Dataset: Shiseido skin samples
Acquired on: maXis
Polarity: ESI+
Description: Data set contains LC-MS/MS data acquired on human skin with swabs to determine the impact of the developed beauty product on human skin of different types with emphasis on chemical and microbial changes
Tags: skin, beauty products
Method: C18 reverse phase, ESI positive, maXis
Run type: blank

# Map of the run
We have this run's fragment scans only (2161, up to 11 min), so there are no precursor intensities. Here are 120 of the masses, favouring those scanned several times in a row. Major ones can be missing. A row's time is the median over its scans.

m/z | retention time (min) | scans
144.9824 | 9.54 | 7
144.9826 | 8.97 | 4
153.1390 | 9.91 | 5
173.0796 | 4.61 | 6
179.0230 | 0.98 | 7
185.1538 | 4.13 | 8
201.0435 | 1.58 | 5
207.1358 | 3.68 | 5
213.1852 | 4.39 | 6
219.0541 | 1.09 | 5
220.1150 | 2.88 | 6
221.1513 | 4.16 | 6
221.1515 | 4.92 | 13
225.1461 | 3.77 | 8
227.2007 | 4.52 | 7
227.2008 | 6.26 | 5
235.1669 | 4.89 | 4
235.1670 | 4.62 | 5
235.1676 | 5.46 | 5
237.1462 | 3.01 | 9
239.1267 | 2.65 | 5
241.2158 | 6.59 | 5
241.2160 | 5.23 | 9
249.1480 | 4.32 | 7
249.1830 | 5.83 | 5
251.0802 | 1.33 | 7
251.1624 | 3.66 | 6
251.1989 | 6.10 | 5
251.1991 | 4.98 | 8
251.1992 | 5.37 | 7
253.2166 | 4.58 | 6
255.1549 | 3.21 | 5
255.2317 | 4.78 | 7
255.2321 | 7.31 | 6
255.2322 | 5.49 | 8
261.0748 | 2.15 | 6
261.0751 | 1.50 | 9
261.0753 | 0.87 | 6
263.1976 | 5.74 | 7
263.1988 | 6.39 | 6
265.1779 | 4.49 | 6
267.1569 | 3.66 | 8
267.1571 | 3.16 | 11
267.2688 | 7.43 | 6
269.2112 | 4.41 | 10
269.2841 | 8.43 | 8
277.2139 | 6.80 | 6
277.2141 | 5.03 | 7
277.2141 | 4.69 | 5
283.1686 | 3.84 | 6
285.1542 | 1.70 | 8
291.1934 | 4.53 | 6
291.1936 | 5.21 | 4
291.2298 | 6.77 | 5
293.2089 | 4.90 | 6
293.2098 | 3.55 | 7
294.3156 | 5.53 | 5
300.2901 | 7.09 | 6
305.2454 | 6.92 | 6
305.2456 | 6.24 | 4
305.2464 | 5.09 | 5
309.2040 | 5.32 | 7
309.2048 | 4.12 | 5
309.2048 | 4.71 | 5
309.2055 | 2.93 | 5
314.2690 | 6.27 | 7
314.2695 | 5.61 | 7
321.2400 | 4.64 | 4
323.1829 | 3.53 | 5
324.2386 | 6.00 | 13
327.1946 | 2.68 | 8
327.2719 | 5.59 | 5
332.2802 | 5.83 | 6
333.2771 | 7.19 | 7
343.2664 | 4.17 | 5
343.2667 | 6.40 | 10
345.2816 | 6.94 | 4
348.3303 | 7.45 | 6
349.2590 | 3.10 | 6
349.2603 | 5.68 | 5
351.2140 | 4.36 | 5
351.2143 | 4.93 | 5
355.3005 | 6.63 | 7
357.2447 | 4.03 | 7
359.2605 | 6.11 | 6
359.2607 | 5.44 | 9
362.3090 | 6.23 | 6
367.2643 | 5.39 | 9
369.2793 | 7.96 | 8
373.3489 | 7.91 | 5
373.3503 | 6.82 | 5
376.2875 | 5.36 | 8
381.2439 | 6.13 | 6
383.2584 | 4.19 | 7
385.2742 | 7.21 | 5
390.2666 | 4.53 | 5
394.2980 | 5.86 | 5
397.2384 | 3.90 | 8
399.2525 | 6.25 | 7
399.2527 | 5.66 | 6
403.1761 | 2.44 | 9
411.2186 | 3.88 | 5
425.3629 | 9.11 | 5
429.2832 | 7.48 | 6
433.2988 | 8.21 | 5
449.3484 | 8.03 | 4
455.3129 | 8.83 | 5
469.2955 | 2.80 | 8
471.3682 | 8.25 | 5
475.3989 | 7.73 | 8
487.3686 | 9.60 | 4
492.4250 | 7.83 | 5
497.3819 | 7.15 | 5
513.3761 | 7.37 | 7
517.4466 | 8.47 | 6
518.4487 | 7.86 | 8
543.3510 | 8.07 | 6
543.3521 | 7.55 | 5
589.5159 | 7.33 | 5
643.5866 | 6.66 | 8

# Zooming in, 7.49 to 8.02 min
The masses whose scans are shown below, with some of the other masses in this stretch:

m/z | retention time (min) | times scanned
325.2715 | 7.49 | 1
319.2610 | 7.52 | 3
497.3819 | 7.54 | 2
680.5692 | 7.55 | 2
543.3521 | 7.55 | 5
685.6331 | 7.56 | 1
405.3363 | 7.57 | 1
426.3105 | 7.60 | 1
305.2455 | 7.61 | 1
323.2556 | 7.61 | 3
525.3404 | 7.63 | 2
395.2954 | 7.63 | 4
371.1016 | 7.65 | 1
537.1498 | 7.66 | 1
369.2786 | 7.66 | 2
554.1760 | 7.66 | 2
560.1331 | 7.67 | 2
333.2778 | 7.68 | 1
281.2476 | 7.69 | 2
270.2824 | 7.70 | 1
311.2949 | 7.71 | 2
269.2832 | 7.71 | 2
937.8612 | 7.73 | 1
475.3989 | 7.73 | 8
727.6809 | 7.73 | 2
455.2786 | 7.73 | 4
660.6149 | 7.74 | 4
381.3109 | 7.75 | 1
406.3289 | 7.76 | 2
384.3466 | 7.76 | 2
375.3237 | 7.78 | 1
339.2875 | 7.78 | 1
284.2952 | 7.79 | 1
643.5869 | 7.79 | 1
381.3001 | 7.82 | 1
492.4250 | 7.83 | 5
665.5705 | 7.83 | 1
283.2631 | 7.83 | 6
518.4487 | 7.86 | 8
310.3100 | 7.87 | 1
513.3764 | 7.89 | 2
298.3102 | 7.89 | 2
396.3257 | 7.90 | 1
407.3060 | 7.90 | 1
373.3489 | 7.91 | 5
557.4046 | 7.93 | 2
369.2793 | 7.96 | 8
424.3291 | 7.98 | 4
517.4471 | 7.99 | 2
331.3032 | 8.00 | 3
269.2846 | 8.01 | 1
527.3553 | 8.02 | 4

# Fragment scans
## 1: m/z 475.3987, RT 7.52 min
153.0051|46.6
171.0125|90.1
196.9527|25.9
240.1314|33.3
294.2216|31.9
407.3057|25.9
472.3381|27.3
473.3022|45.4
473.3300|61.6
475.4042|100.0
No confident formula. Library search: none.

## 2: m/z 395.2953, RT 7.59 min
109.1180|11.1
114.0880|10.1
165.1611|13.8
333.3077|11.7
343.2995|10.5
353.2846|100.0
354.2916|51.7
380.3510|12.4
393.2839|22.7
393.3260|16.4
Losses from the precursor: C2H2O to 353.2846. Formula candidates: C27H39O2+, score 0.27. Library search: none.

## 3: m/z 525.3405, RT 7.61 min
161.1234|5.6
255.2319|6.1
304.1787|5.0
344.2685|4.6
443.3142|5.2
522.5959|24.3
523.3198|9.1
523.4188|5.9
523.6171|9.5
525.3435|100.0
No confident formula. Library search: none.

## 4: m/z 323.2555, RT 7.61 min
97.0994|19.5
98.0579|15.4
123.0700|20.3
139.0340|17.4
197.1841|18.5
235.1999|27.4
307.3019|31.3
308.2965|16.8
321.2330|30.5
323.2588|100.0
Ion formula probably C18H36NaO3+. This ion alone may not settle the call.

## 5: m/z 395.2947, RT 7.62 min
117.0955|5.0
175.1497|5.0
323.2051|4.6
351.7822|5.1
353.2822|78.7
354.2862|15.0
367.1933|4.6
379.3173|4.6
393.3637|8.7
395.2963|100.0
Losses from the precursor: C2H2O to 353.2822. No confident formula. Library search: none.

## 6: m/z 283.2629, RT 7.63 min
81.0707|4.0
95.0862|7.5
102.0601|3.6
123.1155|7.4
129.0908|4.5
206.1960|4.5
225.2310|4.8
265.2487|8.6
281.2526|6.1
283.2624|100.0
C18H35O2+; most likely C18H34O2 as [M+H]+. No structure assigned.

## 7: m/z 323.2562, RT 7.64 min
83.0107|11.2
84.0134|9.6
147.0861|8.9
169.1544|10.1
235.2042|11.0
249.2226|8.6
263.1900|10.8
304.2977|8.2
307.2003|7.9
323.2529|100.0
Ion formula probably C18H36NaO3+. This ion alone may not settle the call.

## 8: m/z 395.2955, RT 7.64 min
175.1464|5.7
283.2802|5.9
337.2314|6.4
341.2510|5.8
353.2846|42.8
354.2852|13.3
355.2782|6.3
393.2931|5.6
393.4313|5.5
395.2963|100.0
Losses from the precursor: C2H2O to 353.2846. No confident formula. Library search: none.

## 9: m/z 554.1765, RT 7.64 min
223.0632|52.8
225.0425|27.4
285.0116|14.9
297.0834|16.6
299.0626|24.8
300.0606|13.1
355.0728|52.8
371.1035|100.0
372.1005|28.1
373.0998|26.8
Reads as siloxane background ion.

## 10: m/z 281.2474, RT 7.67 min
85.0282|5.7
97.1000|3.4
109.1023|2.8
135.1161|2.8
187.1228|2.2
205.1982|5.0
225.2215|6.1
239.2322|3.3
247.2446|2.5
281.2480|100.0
Ion formula probably C18H33O2+.

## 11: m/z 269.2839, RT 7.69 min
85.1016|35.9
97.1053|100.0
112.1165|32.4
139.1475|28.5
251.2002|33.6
Ion formula probably C18H37O+.

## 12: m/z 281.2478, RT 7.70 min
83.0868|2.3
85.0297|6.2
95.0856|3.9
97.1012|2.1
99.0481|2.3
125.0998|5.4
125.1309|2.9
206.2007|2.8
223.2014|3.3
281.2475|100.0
Ion formula probably C18H33O2+.

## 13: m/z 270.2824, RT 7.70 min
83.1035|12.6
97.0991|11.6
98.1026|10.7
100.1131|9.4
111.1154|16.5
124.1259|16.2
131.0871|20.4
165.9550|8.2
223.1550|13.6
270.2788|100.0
Fragments with one fitting formula: 100.1131 C6H14N+. Formula candidates: C17H36NO+, score 0.18. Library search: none.

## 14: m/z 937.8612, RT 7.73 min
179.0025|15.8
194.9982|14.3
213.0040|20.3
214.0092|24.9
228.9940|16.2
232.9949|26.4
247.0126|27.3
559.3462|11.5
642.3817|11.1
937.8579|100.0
Ion formula probably C56H113N4O6+. This ion alone may not settle the call.

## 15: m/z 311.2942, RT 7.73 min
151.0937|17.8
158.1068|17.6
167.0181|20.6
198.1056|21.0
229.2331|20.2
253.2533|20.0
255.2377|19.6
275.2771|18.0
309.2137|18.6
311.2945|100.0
Ion formula probably C20H39O2+. Much of the strong signal is not assigned to this ion.

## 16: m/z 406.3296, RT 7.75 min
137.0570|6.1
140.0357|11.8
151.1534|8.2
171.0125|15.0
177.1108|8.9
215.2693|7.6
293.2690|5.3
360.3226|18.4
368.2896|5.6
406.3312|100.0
Ion formula probably C23H45NNaO3+. This ion alone may not settle the call.

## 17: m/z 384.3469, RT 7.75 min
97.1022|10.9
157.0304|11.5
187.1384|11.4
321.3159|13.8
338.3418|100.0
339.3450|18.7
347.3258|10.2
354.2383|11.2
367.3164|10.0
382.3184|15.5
C23H46NO3+; most likely C23H45NO3 as [M+H]+. No structure assigned.
Peak assignments: 97.1022 = C7H13+; 321.3159 = C22H41O+ (CH5NO2 lost); 338.3418 = C22H44NO+ (CH2O2 lost)

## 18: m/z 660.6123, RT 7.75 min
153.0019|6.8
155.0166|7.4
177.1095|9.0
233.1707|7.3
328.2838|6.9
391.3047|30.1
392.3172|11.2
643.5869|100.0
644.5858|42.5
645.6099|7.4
Losses from the precursor: NH3 to 643.5869. Formula candidates: C39H82NO6+, score 0.65. The first would be C39H78O6 as [M+NH4]+. Assuming C39H82NO6+: assigned product ions: 644.5858 C38H78NO6+, 643.5869 C39H79O6+, 391.3047 C21H43O6+, 328.2838 C19H38NO3+. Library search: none.

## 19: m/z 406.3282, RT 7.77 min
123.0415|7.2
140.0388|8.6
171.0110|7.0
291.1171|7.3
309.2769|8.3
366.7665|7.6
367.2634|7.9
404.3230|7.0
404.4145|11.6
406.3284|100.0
Elutes with scan 17, and together they fit one molecule, C23H45NO3, as [M+H]+ there and [M+Na]+ here. The ion is then C23H45NNaO3+.

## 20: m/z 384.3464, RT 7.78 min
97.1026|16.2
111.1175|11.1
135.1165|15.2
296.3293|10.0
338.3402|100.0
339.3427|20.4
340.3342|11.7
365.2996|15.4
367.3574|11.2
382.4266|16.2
Ion formula probably C23H46NO3+.
Peak assignments: 97.1026 = C7H13+; 111.1175 = C8H15+; 135.1165 = C10H15+; 296.3293 = C20H42N+ (C3H4O3 lost); 338.3402 = C22H44NO+ (CH2O2 lost)

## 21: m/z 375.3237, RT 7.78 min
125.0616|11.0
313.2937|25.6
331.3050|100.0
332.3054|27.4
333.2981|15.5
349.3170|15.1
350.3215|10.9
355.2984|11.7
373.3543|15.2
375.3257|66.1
Fragments with one fitting formula: 125.0616 C7H9O2+. No confident formula. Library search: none.

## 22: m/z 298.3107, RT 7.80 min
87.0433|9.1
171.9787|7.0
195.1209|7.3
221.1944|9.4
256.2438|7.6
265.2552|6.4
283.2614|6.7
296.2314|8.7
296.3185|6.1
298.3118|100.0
Ion formula probably C19H40NO+.

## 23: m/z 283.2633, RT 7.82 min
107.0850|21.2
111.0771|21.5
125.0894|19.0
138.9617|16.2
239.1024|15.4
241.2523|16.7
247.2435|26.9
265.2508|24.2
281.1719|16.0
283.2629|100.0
C18H35O2+; most likely C18H34O2 as [M+H]+. No structure assigned.

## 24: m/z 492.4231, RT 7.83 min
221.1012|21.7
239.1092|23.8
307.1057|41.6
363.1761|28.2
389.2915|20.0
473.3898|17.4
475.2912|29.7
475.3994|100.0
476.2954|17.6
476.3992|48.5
Losses from the precursor: NH3 to 475.3994. No confident formula. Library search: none.

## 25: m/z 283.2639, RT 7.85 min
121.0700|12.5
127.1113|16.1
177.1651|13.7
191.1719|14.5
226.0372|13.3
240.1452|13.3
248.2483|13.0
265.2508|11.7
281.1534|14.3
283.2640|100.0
C18H35O2+; most likely C18H34O2 as [M+H]+. No structure assigned.

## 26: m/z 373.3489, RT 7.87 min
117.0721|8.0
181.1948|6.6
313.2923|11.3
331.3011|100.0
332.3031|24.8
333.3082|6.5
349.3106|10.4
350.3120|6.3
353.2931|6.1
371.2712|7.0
Losses from the precursor: C3H6 to 331.3011. Formula candidates: C26H45O+, score 0.18. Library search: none.

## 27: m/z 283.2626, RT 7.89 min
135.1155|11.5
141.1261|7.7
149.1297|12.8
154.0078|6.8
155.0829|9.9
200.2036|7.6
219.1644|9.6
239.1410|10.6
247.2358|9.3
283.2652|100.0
Ion formula probably C18H35O2+. This scan alone may not settle the call.

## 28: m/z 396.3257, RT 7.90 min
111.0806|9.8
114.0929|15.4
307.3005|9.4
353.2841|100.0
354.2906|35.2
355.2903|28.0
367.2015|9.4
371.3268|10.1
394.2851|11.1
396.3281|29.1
Formula candidates: C27H42NO+, score 0.64. The first would be C27H41NO as [M+H]+. Assuming C27H42NO+: assigned ions: 353.2841 C25H37O+, 307.3005 C21H39O+, 114.0929 C6H12NO+, 111.0806 C7H11O+. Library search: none.

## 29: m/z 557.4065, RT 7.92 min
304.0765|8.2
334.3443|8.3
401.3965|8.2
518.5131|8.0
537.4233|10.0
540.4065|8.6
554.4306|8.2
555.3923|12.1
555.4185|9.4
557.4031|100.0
Ion formula probably C29H58NaO8+. This ion alone may not settle the call.

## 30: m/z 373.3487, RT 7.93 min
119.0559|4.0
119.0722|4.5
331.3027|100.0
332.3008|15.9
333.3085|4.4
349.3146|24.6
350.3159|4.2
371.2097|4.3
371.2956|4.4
Losses from the precursor: C3H6 to 331.3027. Formula candidates: C26H45O+, score 0.08. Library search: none.

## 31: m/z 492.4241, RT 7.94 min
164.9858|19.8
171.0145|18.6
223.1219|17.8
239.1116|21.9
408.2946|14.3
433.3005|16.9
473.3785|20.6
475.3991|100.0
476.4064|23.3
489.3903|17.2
Losses from the precursor: NH3 to 475.3991. Formula candidates: C27H58NO6+, score 0.31. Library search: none.

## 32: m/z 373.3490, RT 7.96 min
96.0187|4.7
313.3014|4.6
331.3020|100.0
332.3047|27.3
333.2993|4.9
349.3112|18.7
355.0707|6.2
Losses from the precursor: C3H6 to 331.3020. Formula candidates: C26H45O+, score 0.53. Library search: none.

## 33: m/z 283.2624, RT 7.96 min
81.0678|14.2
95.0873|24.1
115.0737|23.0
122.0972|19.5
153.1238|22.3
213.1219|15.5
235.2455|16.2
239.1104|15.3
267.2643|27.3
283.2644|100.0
The ion is C18H35O2+. This scan alone may not settle the call.

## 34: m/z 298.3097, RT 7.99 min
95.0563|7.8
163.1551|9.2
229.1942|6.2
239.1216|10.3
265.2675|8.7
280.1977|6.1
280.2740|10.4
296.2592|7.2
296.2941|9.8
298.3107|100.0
Ion formula probably C19H40NO+.

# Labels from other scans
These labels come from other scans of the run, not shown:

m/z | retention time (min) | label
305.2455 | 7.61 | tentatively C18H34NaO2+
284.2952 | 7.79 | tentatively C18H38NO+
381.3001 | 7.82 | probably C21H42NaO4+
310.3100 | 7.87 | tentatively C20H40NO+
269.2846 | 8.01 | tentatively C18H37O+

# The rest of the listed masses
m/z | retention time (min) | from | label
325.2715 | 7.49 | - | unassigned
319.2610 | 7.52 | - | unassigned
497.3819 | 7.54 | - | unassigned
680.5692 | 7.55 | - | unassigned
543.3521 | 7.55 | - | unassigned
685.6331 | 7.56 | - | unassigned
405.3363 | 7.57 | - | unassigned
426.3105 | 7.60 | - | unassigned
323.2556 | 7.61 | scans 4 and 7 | tentatively C18H36NaO3+
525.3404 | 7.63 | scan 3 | unassigned
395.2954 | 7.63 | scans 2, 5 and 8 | unassigned
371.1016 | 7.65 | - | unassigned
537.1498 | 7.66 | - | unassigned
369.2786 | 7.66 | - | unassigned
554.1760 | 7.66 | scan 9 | probably a siloxane background ion
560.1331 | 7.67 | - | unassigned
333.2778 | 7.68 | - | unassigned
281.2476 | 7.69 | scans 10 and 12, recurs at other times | tentatively C18H33O2+ (perhaps background, or a peak's tail)
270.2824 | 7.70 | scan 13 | unassigned
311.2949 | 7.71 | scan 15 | tentatively C20H39O2+ (the spectrum may be mixed)
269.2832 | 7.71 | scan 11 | tentatively C18H37O+
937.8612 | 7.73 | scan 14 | tentatively C56H113N4O6+
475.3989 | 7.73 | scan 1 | unassigned
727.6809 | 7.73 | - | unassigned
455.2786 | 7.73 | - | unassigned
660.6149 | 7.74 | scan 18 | unassigned
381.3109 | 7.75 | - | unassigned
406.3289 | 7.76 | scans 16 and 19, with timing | probably [M+Na]+ of the molecule that gives 384.3466 (C23H45NO3)
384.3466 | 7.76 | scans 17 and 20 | probably C23H45NO3 [M+H]+
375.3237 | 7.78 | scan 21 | unassigned
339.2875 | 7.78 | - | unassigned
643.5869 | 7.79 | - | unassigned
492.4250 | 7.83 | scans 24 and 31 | unassigned
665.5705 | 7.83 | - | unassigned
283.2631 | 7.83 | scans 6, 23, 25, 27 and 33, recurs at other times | probably C18H34O2 [M+H]+ (perhaps background, or a peak's tail)
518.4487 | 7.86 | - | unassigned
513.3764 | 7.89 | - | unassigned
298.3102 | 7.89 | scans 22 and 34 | tentatively C19H40NO+
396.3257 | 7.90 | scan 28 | unassigned
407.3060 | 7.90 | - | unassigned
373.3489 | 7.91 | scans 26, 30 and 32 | unassigned
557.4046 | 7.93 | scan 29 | tentatively C29H58NaO8+
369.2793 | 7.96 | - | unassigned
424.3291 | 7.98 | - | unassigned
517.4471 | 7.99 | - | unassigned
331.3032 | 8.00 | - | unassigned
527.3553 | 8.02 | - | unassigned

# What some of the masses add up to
- At 7.76 min, 2 masses probably come from one molecule, C23H45NO3: 384.3466 [M+H]+ and 406.3289 [M+Na]+.